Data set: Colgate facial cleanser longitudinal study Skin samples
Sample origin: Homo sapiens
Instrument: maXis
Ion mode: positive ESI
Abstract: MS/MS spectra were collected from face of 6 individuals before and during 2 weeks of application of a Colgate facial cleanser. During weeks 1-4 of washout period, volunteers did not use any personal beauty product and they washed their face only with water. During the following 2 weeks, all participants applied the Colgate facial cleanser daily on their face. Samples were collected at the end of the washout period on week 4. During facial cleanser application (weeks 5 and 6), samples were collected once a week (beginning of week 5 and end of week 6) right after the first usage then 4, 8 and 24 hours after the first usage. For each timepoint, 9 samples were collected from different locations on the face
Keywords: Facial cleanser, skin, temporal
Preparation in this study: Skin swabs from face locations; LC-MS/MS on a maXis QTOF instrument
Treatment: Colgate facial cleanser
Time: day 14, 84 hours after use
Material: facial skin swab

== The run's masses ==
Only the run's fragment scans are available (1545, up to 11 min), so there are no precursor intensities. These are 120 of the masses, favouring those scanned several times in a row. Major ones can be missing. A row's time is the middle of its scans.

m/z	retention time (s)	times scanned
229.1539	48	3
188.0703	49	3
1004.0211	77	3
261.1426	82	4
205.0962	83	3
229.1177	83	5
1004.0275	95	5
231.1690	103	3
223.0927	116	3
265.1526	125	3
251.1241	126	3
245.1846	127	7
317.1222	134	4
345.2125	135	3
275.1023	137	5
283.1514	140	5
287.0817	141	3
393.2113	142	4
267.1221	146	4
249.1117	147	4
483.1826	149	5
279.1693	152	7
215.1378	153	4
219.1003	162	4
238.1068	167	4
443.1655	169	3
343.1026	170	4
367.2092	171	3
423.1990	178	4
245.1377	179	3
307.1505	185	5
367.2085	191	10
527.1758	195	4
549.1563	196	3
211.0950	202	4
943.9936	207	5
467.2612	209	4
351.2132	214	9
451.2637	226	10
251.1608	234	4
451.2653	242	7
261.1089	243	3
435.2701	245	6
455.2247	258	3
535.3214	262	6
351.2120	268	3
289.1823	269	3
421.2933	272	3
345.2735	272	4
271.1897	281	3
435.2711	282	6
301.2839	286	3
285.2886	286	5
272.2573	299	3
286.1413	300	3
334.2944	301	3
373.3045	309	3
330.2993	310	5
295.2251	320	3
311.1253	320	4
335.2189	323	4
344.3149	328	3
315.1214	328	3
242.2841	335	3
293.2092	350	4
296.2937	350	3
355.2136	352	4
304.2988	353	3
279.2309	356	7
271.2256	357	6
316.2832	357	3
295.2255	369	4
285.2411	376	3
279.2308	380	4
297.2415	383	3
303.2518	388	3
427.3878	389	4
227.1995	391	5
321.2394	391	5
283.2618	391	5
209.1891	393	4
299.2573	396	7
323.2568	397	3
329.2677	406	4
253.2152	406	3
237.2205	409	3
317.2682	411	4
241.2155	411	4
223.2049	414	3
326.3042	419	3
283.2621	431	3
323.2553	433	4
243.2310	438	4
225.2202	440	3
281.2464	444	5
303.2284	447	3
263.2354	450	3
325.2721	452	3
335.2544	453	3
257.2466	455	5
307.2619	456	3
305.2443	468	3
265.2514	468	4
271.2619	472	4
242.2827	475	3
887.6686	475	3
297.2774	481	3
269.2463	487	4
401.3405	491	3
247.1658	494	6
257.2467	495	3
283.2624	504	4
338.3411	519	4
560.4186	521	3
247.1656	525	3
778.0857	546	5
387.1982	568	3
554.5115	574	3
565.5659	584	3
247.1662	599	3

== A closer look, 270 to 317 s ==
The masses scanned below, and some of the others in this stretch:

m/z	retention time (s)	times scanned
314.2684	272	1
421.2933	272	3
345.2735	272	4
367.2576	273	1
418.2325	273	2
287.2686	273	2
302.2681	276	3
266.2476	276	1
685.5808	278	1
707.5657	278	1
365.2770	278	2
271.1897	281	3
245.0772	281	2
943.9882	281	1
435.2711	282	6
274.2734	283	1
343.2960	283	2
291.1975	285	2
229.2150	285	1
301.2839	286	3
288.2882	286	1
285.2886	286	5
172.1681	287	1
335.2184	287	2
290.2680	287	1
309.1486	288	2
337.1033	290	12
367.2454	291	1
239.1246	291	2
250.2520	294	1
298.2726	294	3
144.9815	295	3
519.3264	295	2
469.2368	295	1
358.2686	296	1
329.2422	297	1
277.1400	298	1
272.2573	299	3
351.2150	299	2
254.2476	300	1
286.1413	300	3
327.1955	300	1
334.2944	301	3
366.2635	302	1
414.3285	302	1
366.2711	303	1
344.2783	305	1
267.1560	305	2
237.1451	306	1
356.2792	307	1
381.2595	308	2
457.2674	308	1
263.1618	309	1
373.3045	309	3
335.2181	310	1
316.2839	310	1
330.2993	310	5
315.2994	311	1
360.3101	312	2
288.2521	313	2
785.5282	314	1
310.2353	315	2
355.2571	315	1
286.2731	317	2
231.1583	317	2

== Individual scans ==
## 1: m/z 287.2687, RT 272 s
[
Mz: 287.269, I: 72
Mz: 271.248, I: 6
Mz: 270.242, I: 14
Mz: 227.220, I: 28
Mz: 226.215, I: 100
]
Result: C16H35N2O2+; most likely C16H34N2O2 as [M+H]+. No structure assigned. Confidence 0.99.
Ranked candidates for C16H34N2O2 [M+H]+: N-[2-(2-hydroxyethylamino)ethyl]dodecanamide, CCCCCCCCCCCC(=O)NCCNCCO (47%); N-(2-aminoethyl)-N-(2-hydroxyethyl)dodecanamide, CCCCCCCCCCCC(=O)N(CCN)CCO (5%); none of these (48%)
Peak assignments: m/z 287.269 precursor; m/z 270.242 C16H32NO2+ (loss of NH3); m/z 226.215 C14H28NO+ (loss of C2H7NO)

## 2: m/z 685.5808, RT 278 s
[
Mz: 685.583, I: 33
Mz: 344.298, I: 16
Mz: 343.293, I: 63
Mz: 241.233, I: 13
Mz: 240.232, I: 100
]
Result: Composition C38H77N4O6+; not identified further. Confidence 0.97.
Peak assignments: m/z 685.583 precursor; m/z 343.293 C19H39N2O3+; m/z 240.232 C15H30NO+

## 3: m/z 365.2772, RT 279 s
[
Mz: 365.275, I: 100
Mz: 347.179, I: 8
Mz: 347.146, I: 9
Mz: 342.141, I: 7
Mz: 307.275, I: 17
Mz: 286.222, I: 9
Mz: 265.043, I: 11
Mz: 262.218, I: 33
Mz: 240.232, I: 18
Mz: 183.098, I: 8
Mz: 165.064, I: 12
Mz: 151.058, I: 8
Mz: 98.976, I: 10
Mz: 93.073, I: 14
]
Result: Lauramidopropyl betaine, CCCCCCCCCCCC(=O)NCCC[N+](C)(C)CC(=O)[O-] or a close isomer (C19H38N2O3, [M+Na]+).

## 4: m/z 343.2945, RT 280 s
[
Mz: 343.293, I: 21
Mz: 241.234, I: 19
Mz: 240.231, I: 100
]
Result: Composition C19H39N2O3+; not identified further. Confidence 1.00. Class: Carboxylic acids and derivatives.
Peak assignments: m/z 343.293 precursor; m/z 240.231 C15H30NO+

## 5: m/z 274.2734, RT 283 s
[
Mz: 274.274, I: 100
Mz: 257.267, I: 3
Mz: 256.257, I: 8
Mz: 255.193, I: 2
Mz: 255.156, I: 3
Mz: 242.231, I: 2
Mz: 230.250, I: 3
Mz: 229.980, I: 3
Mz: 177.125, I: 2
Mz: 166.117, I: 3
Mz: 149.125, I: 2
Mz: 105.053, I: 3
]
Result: Tentative composition C16H36NO2+.

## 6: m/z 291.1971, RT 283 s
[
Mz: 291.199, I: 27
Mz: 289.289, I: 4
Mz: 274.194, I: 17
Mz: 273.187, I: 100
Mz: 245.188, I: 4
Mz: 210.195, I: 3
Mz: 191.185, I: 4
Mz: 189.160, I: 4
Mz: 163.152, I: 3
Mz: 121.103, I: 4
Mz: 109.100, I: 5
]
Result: C15H31O3S+; most likely C15H30O3S as [M+H]+. No structure assigned. Confidence 0.75.
Peak assignments: m/z 291.199 precursor; m/z 273.187 C15H29O2S+ (loss of H2O); m/z 109.100 C8H13+

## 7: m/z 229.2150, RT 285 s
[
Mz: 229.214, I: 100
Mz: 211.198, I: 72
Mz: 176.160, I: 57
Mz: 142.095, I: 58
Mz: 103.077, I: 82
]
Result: Tentative composition C14H29O2+. Much of the strong signal is not assigned to this ion.

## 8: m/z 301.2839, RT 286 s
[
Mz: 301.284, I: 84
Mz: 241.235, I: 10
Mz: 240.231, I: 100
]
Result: Likely lauramidopropyl dimethylamine oxide, CCCCCCCCCCCC(=O)NCCC[N+](C)(C)[O-] or a close isomer (C17H36N2O2, [M+H]+). Confidence 0.76. Class: Fatty Acyls.
Peak assignments: m/z 301.284 precursor; m/z 240.231 C15H30NO+ (loss of C2H7NO)

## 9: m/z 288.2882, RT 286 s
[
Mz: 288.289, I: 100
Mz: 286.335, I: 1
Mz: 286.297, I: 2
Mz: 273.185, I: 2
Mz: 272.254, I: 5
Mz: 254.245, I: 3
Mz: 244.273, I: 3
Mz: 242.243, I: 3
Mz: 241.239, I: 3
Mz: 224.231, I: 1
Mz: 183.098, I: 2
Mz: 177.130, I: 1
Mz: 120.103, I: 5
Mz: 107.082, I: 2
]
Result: Tentative composition C17H38NO2+. A better scan would help confirm this.

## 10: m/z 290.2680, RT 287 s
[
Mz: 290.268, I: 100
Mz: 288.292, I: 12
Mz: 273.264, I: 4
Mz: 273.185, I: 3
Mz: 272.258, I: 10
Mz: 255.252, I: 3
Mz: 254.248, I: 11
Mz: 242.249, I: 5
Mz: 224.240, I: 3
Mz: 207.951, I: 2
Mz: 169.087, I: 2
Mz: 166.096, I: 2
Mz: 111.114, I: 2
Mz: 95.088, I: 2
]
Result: Tentative composition C16H36NO3+.

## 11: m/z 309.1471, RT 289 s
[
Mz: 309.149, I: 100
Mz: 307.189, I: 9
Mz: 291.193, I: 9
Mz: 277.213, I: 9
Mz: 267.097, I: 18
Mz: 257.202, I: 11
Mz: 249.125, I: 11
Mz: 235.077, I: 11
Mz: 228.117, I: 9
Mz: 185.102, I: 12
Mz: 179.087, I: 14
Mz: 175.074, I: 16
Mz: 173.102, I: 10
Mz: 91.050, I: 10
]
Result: Tentative composition C20H21O3+. A better scan would help confirm this.

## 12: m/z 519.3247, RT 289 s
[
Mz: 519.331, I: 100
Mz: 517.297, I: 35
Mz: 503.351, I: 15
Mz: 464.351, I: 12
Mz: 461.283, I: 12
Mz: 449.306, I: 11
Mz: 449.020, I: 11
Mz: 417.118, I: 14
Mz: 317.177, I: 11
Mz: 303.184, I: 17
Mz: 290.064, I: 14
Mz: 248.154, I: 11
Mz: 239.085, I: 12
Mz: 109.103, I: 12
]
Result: Tentative composition C28H48NaO7+. A better scan would help confirm this.

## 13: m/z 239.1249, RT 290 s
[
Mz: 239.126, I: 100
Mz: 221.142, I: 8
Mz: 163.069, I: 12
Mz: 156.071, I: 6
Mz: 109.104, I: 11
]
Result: Tentative composition C11H20NaO4+. A better scan would help confirm this.

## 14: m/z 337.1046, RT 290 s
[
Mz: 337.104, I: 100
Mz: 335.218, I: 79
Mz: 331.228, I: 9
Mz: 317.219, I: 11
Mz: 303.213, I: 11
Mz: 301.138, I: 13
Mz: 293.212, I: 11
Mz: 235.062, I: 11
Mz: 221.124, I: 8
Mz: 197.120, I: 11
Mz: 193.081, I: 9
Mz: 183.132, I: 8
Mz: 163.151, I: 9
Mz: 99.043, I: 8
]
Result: Tentative composition C18H18NaO5+. Another ion of the same compound would help confirm this.

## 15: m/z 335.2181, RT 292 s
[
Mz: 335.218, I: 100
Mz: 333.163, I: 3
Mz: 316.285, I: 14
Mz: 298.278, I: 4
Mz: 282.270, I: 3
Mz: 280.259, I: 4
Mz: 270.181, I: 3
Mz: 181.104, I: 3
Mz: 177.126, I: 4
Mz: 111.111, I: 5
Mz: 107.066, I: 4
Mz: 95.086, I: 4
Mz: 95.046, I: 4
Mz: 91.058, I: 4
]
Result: Tentative composition C18H32NaO4+.

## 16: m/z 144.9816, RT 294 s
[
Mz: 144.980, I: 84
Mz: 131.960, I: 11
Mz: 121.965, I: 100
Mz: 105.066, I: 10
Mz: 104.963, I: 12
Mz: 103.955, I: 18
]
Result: Likely inorganic or metal-containing ion. Confidence 0.80.

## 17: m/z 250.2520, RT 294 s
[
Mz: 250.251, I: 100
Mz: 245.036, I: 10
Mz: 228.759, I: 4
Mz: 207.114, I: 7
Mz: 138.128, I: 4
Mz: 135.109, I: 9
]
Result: Tentative composition C17H32N+. A better scan would help confirm this.

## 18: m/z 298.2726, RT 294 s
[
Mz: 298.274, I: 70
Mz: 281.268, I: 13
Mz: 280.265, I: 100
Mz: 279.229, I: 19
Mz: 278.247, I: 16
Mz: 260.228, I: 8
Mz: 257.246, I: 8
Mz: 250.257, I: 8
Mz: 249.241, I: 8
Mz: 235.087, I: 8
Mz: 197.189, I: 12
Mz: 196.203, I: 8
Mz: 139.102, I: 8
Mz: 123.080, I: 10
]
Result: Tentatively the lipid SPB 18:2;O2 (C18H35NO2, [M+H]+). Confidence 0.58.
Peak assignments: m/z 298.274 precursor; m/z 280.265 C18H34NO+ (loss of H2O); m/z 257.246 C16H33O2+ (loss of C2H3N); m/z 197.189 C13H25O+; m/z 123.080 C8H11O+

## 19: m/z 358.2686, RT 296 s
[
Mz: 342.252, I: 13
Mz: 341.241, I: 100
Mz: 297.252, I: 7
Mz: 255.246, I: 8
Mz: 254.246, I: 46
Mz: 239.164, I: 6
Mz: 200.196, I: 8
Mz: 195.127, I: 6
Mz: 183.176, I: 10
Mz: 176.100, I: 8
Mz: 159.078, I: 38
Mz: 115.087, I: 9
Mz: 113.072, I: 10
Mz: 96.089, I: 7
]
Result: C18H36N3O4+; most likely C18H35N3O4 as [M+H]+. No structure assigned. Confidence 0.82. Class: Carboxylic acids and derivatives.
Peak assignments: m/z 341.241 C18H33N2O4+ (loss of NH3); m/z 297.252 C17H33N2O2+ (loss of CH3NO2); m/z 254.246 C16H32NO+; m/z 239.164 C14H23O3+; m/z 115.087 C5H11N2O+; m/z 113.072 C5H9N2O+

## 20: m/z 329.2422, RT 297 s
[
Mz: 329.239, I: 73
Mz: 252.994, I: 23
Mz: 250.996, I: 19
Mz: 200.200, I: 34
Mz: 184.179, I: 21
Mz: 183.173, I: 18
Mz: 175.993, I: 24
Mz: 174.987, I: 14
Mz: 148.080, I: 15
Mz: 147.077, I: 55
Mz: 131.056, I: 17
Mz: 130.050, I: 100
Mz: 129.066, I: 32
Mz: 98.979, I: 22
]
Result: Losses from the precursor: C5H7NO3 to 200.200. Small ions: 130.050 C5H8NO3+. Formula: undetermined. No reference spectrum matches.

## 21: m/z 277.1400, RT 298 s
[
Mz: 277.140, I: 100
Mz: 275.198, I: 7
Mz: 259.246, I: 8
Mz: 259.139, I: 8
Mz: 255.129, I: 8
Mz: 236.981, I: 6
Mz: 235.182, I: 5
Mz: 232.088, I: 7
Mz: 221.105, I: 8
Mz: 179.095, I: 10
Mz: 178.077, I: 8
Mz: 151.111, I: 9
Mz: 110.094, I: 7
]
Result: Tentative composition C14H22NaO4+. A better scan would help confirm this.

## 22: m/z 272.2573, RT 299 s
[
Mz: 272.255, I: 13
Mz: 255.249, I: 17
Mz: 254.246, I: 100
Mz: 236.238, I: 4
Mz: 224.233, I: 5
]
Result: Tentatively the lipid SPB 16:1;O2 (C16H33NO2, [M+H]+). Confidence 0.50.
Peak assignments: m/z 254.246 C16H32NO+ (loss of H2O)

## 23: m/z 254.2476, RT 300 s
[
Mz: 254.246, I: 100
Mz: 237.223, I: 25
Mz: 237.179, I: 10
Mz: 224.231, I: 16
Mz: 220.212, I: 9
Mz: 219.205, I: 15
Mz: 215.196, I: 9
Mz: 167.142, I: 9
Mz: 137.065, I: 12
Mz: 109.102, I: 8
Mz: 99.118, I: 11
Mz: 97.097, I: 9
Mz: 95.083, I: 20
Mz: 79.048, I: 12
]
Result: Tentative composition C16H32NO+.

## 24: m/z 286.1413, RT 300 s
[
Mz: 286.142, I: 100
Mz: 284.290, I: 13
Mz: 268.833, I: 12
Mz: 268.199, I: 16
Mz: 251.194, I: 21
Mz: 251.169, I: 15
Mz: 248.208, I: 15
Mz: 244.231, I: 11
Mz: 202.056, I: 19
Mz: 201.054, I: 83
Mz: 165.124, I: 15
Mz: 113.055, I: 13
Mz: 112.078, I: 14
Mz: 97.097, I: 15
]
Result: Composition C17H20NO3+; not identified further. A better scan would help confirm this. Much of the strong signal is not assigned to this ion.

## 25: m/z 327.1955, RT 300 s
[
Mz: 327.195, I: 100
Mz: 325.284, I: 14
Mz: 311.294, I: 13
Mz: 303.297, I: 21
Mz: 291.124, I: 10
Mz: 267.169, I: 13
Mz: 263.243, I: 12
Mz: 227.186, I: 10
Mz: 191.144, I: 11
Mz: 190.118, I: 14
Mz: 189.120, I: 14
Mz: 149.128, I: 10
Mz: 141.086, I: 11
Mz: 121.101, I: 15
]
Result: Tentative composition C16H32NaO3S+. Another ion of the same compound would help confirm this.

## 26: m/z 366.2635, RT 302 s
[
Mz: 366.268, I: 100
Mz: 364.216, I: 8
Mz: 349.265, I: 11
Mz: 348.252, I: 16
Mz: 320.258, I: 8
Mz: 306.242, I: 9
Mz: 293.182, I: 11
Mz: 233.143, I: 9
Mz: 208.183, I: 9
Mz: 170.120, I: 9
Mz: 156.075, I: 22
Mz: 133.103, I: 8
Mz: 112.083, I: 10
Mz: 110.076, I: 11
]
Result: Losses from the precursor: H2O to 348.252, CH2O2 to 320.258, C2H4O2 to 306.242. Formula: undetermined. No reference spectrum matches.

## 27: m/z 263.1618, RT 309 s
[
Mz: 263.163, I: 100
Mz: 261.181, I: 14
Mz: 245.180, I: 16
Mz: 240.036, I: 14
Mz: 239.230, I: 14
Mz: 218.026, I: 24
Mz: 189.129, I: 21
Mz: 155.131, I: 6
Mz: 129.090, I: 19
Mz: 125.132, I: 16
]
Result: Tentative composition C14H24NaO3+. Another ion of the same compound would help confirm this.

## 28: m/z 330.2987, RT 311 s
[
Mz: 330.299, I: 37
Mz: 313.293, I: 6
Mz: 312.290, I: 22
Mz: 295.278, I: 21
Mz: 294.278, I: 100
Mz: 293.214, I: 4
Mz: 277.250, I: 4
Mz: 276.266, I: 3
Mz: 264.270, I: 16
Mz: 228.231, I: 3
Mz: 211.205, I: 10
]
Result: C19H40NO3+; most likely C19H39NO3 as [M+H]+. No structure assigned. Confidence 0.95.
Peak assignments: m/z 330.299 precursor; m/z 312.290 C19H38NO2+ (loss of H2O); m/z 294.278 C19H36NO+ (loss of 2 H2O); m/z 277.250 C19H33O+ (loss of 2 H2O + NH3); m/z 264.270 C18H34N+; m/z 211.205 C14H27O+

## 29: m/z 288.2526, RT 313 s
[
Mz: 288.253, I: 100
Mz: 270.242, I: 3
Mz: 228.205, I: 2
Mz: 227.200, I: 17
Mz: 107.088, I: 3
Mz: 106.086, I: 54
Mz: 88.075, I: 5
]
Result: Lauryl diethanolamide, CCCCCCCCCCCC(=O)N(CCO)CCO or a close isomer (C16H33NO3, [M+H]+). Confidence 0.98.
Ranked candidates for C16H33NO3 [M+H]+: Lauryl diethanolamide, CCCCCCCCCCCC(=O)N(CCO)CCO (16%); none of these (84%)
Peak assignments: m/z 288.253 precursor; m/z 270.242 C16H32NO2+ (loss of H2O); m/z 227.200 C14H27O2+ (loss of C2H7NO); m/z 106.086 C4H12NO2+; m/z 88.075 C4H10NO+

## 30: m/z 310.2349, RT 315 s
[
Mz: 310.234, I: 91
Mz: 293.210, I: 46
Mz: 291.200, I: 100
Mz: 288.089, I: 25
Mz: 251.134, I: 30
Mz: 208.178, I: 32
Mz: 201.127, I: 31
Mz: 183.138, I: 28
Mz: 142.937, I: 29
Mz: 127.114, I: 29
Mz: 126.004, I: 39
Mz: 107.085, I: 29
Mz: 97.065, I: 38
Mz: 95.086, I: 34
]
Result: Appears at about the same time as scan 29, and together they fit one molecule, C16H33NO3, as [M+H]+ there and [M+Na]+ here. From this scan alone: Losses from the precursor: NH3 to 293.210. Small ions: 107.085 C8H11+, 95.086 C7H11+. Formula: undetermined. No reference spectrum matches.

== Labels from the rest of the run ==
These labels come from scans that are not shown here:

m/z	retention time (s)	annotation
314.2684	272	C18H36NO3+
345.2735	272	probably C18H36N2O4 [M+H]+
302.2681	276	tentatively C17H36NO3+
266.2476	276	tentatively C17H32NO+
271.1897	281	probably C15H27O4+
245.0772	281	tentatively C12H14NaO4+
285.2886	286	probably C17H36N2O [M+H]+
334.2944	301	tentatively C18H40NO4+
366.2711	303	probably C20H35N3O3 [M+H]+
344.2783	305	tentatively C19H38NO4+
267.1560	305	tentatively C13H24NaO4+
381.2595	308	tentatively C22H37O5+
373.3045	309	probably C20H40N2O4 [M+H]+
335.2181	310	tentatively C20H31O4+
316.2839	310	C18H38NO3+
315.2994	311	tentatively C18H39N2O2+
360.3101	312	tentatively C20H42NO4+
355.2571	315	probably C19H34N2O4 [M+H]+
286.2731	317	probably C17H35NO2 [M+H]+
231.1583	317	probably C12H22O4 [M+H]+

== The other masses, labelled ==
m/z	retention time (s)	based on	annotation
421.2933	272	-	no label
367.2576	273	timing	probably [M+Na]+ of the molecule that gives 345.2735 (C18H36N2O4)
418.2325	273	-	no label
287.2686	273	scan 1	probably C16H34N2O2 [M+H]+
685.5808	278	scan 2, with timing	probably [2M+H]+ of the molecule that gives 365.2770 (likely Lauramidopropyl betaine or an isomer), usually a lab contaminant
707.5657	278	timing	probably [2M+Na]+ of the molecule that gives 365.2770 (likely Lauramidopropyl betaine or an isomer), usually a lab contaminant
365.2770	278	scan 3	likely Lauramidopropyl betaine or an isomer, C19H38N2O3 [M+Na]+, usually a lab contaminant
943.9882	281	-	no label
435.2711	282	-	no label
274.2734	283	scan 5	tentatively C16H36NO2+
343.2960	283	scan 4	C19H39N2O3+
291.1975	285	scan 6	probably C15H30O3S [M+H]+
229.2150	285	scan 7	tentatively C14H29O2+ (the spectrum may be mixed)
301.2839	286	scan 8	likely lauramidopropyl dimethylamine oxide or an isomer, C17H36N2O2 [M+H]+, usually a lab contaminant
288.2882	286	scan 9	tentatively C17H38NO2+
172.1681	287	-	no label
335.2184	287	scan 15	tentatively C18H32NaO4+
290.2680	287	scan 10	tentatively C16H36NO3+
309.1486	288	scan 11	tentatively C20H21O3+
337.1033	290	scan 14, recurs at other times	tentatively C18H18NaO5+ (perhaps background, or a peak's tail)
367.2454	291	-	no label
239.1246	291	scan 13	tentatively C11H20NaO4+
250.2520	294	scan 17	tentatively C17H32N+
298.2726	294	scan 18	tentatively SPB 18:2;O2, C18H35NO2 [M+H]+
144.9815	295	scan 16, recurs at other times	probably an inorganic or metal-containing ion (perhaps background, or a peak's tail)
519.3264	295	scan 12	tentatively C28H48NaO7+
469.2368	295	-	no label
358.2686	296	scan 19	probably C18H35N3O4 [M+H]+
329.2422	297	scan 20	no label
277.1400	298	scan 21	tentatively C14H22NaO4+
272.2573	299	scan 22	tentatively SPB 16:1;O2, C16H33NO2 [M+H]+
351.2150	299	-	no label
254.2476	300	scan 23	tentatively C16H32NO+
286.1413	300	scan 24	probably C17H20NO3+ (the spectrum may be mixed)
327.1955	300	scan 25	tentatively C16H32NaO3S+
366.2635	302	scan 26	no label
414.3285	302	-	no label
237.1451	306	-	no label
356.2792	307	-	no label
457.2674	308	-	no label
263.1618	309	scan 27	tentatively C14H24NaO3+
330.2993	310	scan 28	probably C19H39NO3 [M+H]+
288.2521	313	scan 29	Lauryl diethanolamide or an isomer, C16H33NO3 [M+H]+, usually a lab contaminant
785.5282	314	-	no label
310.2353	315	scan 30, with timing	probably [M+Na]+ of the molecule that gives 288.2521 (Lauryl diethanolamide or an isomer), usually a lab contaminant

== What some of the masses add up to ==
- At 272 s, 2 masses probably come from one molecule, C18H36N2O4: 345.2735 [M+H]+ and 367.2576 [M+Na]+.
- At 278 s, 3 masses probably come from one molecule, likely Lauramidopropyl betaine or an isomer (C19H38N2O3), usually a lab contaminant: 365.2770 [M+Na]+, 685.5808 [2M+H]+ and 707.5657 [2M+Na]+.
- At 313 s, 2 masses probably come from one molecule, Lauryl diethanolamide or an isomer (C16H33NO3), usually a lab contaminant: 288.2521 [M+H]+ and 310.2353 [M+Na]+.